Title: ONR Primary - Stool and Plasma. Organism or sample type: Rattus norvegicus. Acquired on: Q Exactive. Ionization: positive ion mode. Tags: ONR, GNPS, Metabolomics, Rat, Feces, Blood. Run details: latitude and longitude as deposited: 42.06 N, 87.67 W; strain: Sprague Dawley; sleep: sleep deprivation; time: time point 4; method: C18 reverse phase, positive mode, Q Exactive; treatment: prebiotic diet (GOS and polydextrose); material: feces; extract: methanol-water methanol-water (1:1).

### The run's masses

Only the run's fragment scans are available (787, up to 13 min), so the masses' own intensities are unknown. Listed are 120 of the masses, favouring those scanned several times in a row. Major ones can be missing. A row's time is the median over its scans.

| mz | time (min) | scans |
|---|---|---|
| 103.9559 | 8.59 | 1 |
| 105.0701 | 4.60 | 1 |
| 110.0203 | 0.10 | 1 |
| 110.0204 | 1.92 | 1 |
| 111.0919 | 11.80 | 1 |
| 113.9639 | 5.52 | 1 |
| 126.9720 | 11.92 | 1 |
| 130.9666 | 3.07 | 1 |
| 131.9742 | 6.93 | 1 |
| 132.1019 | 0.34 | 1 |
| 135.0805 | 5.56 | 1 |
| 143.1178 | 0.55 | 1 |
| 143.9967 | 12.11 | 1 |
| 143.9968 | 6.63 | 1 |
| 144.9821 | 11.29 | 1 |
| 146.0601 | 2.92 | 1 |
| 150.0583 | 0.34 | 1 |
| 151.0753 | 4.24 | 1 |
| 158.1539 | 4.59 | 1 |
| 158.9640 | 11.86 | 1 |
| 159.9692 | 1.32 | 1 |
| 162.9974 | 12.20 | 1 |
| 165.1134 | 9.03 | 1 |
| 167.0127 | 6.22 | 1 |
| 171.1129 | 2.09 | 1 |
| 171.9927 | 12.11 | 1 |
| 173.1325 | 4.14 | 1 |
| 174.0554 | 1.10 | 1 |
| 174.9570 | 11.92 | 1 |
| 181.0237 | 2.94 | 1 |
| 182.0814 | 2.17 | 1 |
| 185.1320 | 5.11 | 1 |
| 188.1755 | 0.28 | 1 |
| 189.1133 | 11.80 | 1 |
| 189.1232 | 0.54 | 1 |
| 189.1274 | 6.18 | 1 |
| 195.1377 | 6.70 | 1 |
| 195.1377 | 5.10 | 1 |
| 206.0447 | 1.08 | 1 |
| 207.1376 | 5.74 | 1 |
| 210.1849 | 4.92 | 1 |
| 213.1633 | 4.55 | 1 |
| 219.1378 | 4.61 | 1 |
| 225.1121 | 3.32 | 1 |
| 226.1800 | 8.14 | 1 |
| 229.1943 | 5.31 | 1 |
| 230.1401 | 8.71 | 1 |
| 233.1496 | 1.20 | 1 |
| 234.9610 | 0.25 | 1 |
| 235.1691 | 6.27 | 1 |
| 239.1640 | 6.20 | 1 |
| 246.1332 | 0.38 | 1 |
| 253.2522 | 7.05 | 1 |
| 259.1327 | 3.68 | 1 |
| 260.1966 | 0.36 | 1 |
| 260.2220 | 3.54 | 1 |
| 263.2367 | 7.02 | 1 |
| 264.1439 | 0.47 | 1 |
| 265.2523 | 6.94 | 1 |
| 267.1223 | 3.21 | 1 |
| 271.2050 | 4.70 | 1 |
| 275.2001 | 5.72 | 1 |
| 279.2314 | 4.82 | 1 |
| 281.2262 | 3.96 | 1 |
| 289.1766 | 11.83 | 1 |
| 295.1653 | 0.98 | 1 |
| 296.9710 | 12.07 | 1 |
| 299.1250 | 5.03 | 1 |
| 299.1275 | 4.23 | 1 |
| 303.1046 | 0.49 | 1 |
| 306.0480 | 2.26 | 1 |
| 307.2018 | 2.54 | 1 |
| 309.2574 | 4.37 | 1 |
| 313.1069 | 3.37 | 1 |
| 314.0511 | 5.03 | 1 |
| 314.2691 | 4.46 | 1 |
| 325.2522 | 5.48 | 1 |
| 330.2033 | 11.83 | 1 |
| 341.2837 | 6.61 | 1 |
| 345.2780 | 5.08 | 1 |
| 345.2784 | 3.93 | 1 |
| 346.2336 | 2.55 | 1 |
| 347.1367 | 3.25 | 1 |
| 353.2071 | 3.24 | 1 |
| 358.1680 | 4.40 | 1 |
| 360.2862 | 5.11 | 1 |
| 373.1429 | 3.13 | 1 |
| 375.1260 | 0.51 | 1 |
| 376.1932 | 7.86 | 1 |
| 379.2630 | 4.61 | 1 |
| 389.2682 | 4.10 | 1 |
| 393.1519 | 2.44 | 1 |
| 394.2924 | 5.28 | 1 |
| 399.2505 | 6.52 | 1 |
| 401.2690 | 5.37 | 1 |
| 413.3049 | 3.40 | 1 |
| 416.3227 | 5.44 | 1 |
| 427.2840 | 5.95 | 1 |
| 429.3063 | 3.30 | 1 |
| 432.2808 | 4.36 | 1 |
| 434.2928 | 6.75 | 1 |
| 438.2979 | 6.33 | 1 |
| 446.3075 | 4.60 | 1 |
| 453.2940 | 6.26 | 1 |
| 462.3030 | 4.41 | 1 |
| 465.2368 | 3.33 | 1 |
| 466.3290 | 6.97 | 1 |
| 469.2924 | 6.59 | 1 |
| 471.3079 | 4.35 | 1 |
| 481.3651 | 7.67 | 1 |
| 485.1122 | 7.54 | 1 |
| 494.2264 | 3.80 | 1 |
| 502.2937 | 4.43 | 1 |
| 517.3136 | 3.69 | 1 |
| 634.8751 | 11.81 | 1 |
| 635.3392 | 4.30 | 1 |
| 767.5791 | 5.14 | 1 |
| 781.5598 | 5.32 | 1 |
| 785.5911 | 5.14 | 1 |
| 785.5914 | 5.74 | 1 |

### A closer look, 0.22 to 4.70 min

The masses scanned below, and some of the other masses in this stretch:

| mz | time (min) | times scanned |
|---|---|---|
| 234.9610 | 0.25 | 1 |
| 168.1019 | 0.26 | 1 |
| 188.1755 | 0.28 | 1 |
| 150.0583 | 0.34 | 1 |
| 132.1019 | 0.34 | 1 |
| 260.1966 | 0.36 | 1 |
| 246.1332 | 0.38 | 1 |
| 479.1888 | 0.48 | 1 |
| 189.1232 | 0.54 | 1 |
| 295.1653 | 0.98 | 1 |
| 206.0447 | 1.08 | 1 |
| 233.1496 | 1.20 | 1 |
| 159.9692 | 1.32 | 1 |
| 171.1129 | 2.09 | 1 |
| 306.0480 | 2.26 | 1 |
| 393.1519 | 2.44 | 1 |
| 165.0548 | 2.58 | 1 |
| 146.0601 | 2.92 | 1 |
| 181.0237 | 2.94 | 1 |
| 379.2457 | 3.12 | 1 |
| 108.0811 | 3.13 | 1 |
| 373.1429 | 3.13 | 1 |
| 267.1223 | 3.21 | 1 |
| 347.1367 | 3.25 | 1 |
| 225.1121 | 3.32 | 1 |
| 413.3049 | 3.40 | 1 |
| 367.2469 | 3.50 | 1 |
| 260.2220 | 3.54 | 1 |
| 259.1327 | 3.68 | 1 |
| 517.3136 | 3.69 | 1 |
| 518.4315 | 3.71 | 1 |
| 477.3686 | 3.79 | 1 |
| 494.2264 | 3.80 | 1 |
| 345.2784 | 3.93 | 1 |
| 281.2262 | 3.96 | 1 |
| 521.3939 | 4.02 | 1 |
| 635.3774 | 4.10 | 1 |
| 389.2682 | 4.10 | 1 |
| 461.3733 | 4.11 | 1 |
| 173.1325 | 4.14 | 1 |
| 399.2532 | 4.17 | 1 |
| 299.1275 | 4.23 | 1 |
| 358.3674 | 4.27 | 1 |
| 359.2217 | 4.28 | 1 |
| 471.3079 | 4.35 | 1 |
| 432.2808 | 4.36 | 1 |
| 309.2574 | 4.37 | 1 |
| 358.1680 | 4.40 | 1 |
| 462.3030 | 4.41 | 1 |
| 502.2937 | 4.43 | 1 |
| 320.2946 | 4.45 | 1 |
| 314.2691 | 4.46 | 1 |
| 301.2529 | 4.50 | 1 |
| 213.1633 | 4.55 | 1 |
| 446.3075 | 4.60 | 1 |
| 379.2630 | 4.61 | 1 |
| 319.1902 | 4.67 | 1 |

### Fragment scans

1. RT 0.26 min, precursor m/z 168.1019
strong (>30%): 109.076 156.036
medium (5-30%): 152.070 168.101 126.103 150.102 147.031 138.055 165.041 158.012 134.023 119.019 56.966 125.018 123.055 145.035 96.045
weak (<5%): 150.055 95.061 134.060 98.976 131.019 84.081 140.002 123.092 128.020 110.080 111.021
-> Fragments: 152.070 C8H10NO2+, 138.055 C7H8NO2+. Best ion formula, uncertain: C9H14NO2+. May be an in-source fragment. Some main peaks are unassigned, so the spectrum may be mixed.

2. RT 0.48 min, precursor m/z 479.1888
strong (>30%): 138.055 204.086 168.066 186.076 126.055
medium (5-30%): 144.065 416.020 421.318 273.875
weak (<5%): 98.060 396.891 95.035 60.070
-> Peaks explained: 204.086 C8H14NO5+, 186.076 C8H12NO4+, 168.066 C8H10NO3+, 144.065 C6H10NO3+, 138.055 C7H8NO2+, 126.055 C6H8NO2+. Likely (NAG)(NAM)-None, CC(=O)NC1C(OC2C(CO)OC(O)C(NC(C)=O)C2OC(C)C(=O)O)OC(CO)C(O)C1O or a close isomer (C19H32N2O13, [M+H-H2O]+).
Ranked candidates: (NAG)(NAM)-None, CC(=O)NC1C(OC2C(CO)OC(O)C(NC(C)=O)C2OC(C)C(=O)O)OC(CO)C(O)C1O as [M+H-H2O]+ 0.48 | (NAG)(anNAM)-None, CC(=O)NC1C(OC2C3COC(O3)C(NC(C)=O)C2OC(C)C(=O)O)OC(CO)C(O)C1O as [M+H]+ 0.07 | beta-MurNAc-(1->4)-GlcpNAc, CC(=O)NC1C(O)OC(CO)C(OC2OC(CO)C(O)C(OC(C)C(=O)O)C2NC(C)=O)C1O as [M+H-H2O]+ 0.07 | CC(=O)NC1C(OC(=O)C(C)OC2C(O)C(CO)OC(O)C2NC(C)=O)OC(CO)C(O)C1O as [M+H-H2O]+ 0.03 | something else 0.35

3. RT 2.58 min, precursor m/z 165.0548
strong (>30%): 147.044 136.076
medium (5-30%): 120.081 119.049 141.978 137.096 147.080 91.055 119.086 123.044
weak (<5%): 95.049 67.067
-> Precursor loses H2O to 147.044, CH2O2 to 119.049. Fragments with one fitting formula: 123.044 C7H7O2+.

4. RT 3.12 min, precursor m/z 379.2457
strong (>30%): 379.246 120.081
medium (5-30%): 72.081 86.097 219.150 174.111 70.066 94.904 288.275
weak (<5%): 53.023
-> Fragments with one fitting formula: 120.081 C8H10N+, 72.081 C4H10N+.

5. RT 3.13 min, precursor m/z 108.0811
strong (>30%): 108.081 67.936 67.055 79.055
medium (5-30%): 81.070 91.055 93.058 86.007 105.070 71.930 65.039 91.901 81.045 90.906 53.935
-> Precursor loses NH3 to 91.055, HCN to 81.070. Best ion formula, uncertain: C7H10N+. May be an in-source fragment.

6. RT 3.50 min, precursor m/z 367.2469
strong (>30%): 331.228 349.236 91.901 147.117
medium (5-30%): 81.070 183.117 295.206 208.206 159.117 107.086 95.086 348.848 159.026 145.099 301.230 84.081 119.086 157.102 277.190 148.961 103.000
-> Precursor loses H2O to 349.236. Fragments with one fitting formula: 159.117 C12H15+, 147.117 C11H15+, 107.086 C8H11+, 95.086 C7H11+, 81.070 C6H9+.

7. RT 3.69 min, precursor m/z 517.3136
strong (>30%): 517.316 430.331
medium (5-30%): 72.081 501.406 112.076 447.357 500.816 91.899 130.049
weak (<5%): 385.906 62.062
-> Best ion formula, uncertain: C28H46NaO7+. This scan alone may not settle the call.

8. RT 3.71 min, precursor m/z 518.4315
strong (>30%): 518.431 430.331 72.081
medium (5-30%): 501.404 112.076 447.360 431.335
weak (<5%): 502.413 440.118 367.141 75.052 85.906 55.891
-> Peaks explained: 430.331 C27H44NO3+, 72.081 C4H10N+. C31H56N3O3+; most likely C31H55N3O3 as [M+H]+. No structure assigned.

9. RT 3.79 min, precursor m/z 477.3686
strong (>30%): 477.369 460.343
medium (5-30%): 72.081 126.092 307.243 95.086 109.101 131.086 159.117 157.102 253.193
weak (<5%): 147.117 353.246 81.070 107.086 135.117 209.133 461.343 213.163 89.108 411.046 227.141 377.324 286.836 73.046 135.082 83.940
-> Assigned ions: 460.343 C28H46NO4+, 126.092 C7H12NO+, 72.081 C4H10N+. Composition C28H49N2O4+; not identified further.

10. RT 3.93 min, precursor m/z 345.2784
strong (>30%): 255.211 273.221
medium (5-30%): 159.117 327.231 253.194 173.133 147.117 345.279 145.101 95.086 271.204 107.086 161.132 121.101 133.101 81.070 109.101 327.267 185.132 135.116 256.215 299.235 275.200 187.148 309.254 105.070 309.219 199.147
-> Fragments: 273.221 C19H29O+, 255.211 C19H27+. Composition C23H37O2+; not identified further. Likely class: Steroids and steroid derivatives.

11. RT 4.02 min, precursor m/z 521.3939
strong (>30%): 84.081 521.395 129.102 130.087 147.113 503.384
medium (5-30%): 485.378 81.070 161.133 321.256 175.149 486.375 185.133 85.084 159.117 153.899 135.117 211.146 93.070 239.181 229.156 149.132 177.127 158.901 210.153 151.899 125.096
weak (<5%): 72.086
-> Peaks explained: 147.113 C6H15N2O2+, 130.087 C6H12NO2+, 129.102 C6H13N2O+, 84.081 C5H10N+. C30H53N2O5+; most likely C30H52N2O5 as [M+H]+. No structure assigned. Likely class: Steroids and steroid derivatives.

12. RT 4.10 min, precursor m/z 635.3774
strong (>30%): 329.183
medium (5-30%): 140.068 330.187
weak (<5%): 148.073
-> Composition C34H52N4NaO6+; not identified further. This scan alone may not settle the call.

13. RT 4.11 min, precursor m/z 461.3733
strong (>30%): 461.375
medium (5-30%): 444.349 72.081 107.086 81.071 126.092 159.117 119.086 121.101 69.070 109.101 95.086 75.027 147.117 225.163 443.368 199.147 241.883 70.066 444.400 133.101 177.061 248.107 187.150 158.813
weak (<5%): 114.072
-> Assigned product ions: 444.349 C28H46NO3+, 72.081 C4H10N+. C28H49N2O3+; most likely C28H48N2O3 as [M+H]+. No structure assigned.
Ranked candidates for C28H48N2O3 [M+H]+: CC(=CCC(=O)NCCCCN)C1CCC2C3C(O)CC4CC(O)CCC4(C)C3CCC12C (in silico) 0.13 | something else 0.87

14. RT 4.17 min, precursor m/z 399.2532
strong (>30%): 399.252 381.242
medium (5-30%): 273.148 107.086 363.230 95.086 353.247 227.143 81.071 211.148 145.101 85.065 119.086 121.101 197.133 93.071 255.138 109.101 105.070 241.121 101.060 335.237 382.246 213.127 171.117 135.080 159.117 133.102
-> Fragments: 381.242 C25H33O3+, 353.247 C24H33O2+, 273.148 C17H21O3+, 227.143 C16H19O+, 107.086 C8H11+, 95.086 C7H11+. Composition C25H35O4+; not identified further. Likely class: Prenol lipids.

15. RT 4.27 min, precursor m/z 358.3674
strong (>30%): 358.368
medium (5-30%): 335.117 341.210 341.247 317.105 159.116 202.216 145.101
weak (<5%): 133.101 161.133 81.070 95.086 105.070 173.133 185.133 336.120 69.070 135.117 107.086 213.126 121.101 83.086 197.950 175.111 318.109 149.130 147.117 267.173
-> Best ion formula, uncertain: C22H48NO2+. The call may need more than this one scan.

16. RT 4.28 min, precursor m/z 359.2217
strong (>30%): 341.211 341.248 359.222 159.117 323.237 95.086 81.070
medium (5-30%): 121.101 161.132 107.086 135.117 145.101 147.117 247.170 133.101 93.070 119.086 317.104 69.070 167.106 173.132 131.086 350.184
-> Composition C22H31O4+; not identified further.
Ranked candidates for C22H30O4 [M+H]+: Ferutinin, CC1=CCC2(C)CCC(O)(C(C)C)C2C(OC(=O)c2ccc(O)cc2)C1 0.34 | Cafestol acetate, CC(=O)OCC1(O)CC23CCC4c5ccoc5CCC4(C)C2CCC1C3 0.08 | CC12CCC(O)CC1=CCC1C2CCC2(C)C1CCC2(O)C#CC(=O)O 0.04 | something else 0.54

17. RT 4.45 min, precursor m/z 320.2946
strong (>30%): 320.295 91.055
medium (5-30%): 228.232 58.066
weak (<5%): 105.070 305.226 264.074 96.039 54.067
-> Fragment formulas: 228.232 C14H30NO+, 91.055 C7H7+, 58.066 C3H8N+. C21H38NO+; most likely C21H38NO as [M]+. No structure assigned. Likely class: Benzene and substituted derivatives.
Ranked candidates for C21H38NO [M]+: benzyl-(12-hydroxydodecyl)-dimethylazanium, C[N+](C)(CCCCCCCCCCCCO)Cc1ccccc1 0.48 | benzyl-(2-hydroxydodecyl)-dimethylazanium, CCCCCCCCCCC(O)C[N+](C)(C)Cc1ccccc1 0.12 | benzyl-(11-hydroxydodecyl)-dimethylazanium, CC(O)CCCCCCCCCC[N+](C)(C)Cc1ccccc1 0.10 | something else 0.30

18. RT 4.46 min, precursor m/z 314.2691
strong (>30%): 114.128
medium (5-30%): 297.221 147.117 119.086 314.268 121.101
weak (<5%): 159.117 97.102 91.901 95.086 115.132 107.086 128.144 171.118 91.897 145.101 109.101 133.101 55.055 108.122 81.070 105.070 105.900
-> Fragments: 159.117 C12H15+, 147.117 C11H15+, 121.101 C9H13+, 119.086 C9H11+, 114.128 C7H16N+, 97.102 C7H13+. Best ion formula, uncertain: C18H36NO3+.

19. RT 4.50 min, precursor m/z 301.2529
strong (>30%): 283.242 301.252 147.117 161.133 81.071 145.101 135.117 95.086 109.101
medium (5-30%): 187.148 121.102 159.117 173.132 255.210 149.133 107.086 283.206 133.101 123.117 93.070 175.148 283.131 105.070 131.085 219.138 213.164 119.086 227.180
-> Fragments: 283.242 C21H31+, 161.133 C12H17+, 147.117 C11H15+, 81.071 C6H9+. Composition C21H33O+; not identified further. Likely class: Steroids and steroid derivatives.

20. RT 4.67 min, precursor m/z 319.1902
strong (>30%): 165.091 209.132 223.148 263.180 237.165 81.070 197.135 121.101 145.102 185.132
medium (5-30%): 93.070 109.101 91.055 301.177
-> Peaks explained: 209.132 C16H17+, 165.091 C10H13O2+. Composition C19H27O4+; not identified further.

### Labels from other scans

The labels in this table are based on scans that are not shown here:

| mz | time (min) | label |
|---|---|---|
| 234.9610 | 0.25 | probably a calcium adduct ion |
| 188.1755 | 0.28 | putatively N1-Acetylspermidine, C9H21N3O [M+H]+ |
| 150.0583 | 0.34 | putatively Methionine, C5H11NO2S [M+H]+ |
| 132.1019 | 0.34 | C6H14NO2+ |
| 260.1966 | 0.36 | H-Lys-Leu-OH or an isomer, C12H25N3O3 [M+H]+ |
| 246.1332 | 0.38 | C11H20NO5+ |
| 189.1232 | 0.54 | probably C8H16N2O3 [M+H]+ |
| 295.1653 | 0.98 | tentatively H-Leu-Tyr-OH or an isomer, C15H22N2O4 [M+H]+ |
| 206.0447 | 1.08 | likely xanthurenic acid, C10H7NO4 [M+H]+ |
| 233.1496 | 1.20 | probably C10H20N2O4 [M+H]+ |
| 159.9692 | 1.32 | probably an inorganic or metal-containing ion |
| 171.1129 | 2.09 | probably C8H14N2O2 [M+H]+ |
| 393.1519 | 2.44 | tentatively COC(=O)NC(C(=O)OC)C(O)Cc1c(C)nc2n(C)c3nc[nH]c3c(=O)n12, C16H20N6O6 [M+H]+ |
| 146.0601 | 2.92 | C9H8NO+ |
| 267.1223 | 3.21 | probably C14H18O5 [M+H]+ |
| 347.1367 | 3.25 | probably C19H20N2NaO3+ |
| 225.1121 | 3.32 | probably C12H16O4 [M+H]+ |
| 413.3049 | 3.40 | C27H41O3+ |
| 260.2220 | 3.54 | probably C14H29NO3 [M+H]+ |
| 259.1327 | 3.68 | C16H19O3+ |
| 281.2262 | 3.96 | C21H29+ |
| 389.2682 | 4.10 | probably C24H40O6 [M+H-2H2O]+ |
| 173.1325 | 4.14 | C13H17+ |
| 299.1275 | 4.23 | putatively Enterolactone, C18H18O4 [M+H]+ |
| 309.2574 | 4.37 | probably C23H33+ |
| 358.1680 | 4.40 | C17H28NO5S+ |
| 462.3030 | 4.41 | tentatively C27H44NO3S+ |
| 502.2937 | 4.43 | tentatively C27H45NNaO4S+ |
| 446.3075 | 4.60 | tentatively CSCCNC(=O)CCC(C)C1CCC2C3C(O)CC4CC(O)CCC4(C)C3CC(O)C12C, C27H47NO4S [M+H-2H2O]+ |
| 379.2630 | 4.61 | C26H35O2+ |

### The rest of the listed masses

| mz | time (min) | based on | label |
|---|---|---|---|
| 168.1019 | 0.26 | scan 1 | tentatively C9H14NO2+ (the spectrum may be mixed) |
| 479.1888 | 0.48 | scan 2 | likely (NAG)(NAM)-None or an isomer, C19H32N2O13 [M+H-H2O]+ |
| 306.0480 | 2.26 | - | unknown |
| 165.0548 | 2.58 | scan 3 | unknown |
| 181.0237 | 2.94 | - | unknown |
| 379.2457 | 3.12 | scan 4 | unknown |
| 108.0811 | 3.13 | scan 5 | tentatively C7H10N+ |
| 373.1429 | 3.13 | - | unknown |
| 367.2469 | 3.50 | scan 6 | unknown |
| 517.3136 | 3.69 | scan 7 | tentatively C28H46NaO7+ |
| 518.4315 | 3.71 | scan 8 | probably C31H55N3O3 [M+H]+ |
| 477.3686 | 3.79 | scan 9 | C28H49N2O4+ |
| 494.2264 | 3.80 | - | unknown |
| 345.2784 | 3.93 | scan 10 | C23H37O2+ |
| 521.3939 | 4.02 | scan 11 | probably C30H52N2O5 [M+H]+ |
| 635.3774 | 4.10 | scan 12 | probably C34H52N4NaO6+ |
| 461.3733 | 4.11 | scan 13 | probably C28H48N2O3 [M+H]+ |
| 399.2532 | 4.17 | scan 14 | C25H35O4+ |
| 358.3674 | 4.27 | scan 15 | tentatively C22H48NO2+ |
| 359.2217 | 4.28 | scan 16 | C22H31O4+ |
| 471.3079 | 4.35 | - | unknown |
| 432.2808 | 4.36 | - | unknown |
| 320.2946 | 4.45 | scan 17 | probably C21H38NO [M]+ |
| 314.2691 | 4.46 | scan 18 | tentatively C18H36NO3+ |
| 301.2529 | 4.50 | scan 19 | C21H33O+ |
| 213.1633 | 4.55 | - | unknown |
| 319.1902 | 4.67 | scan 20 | C19H27O4+ |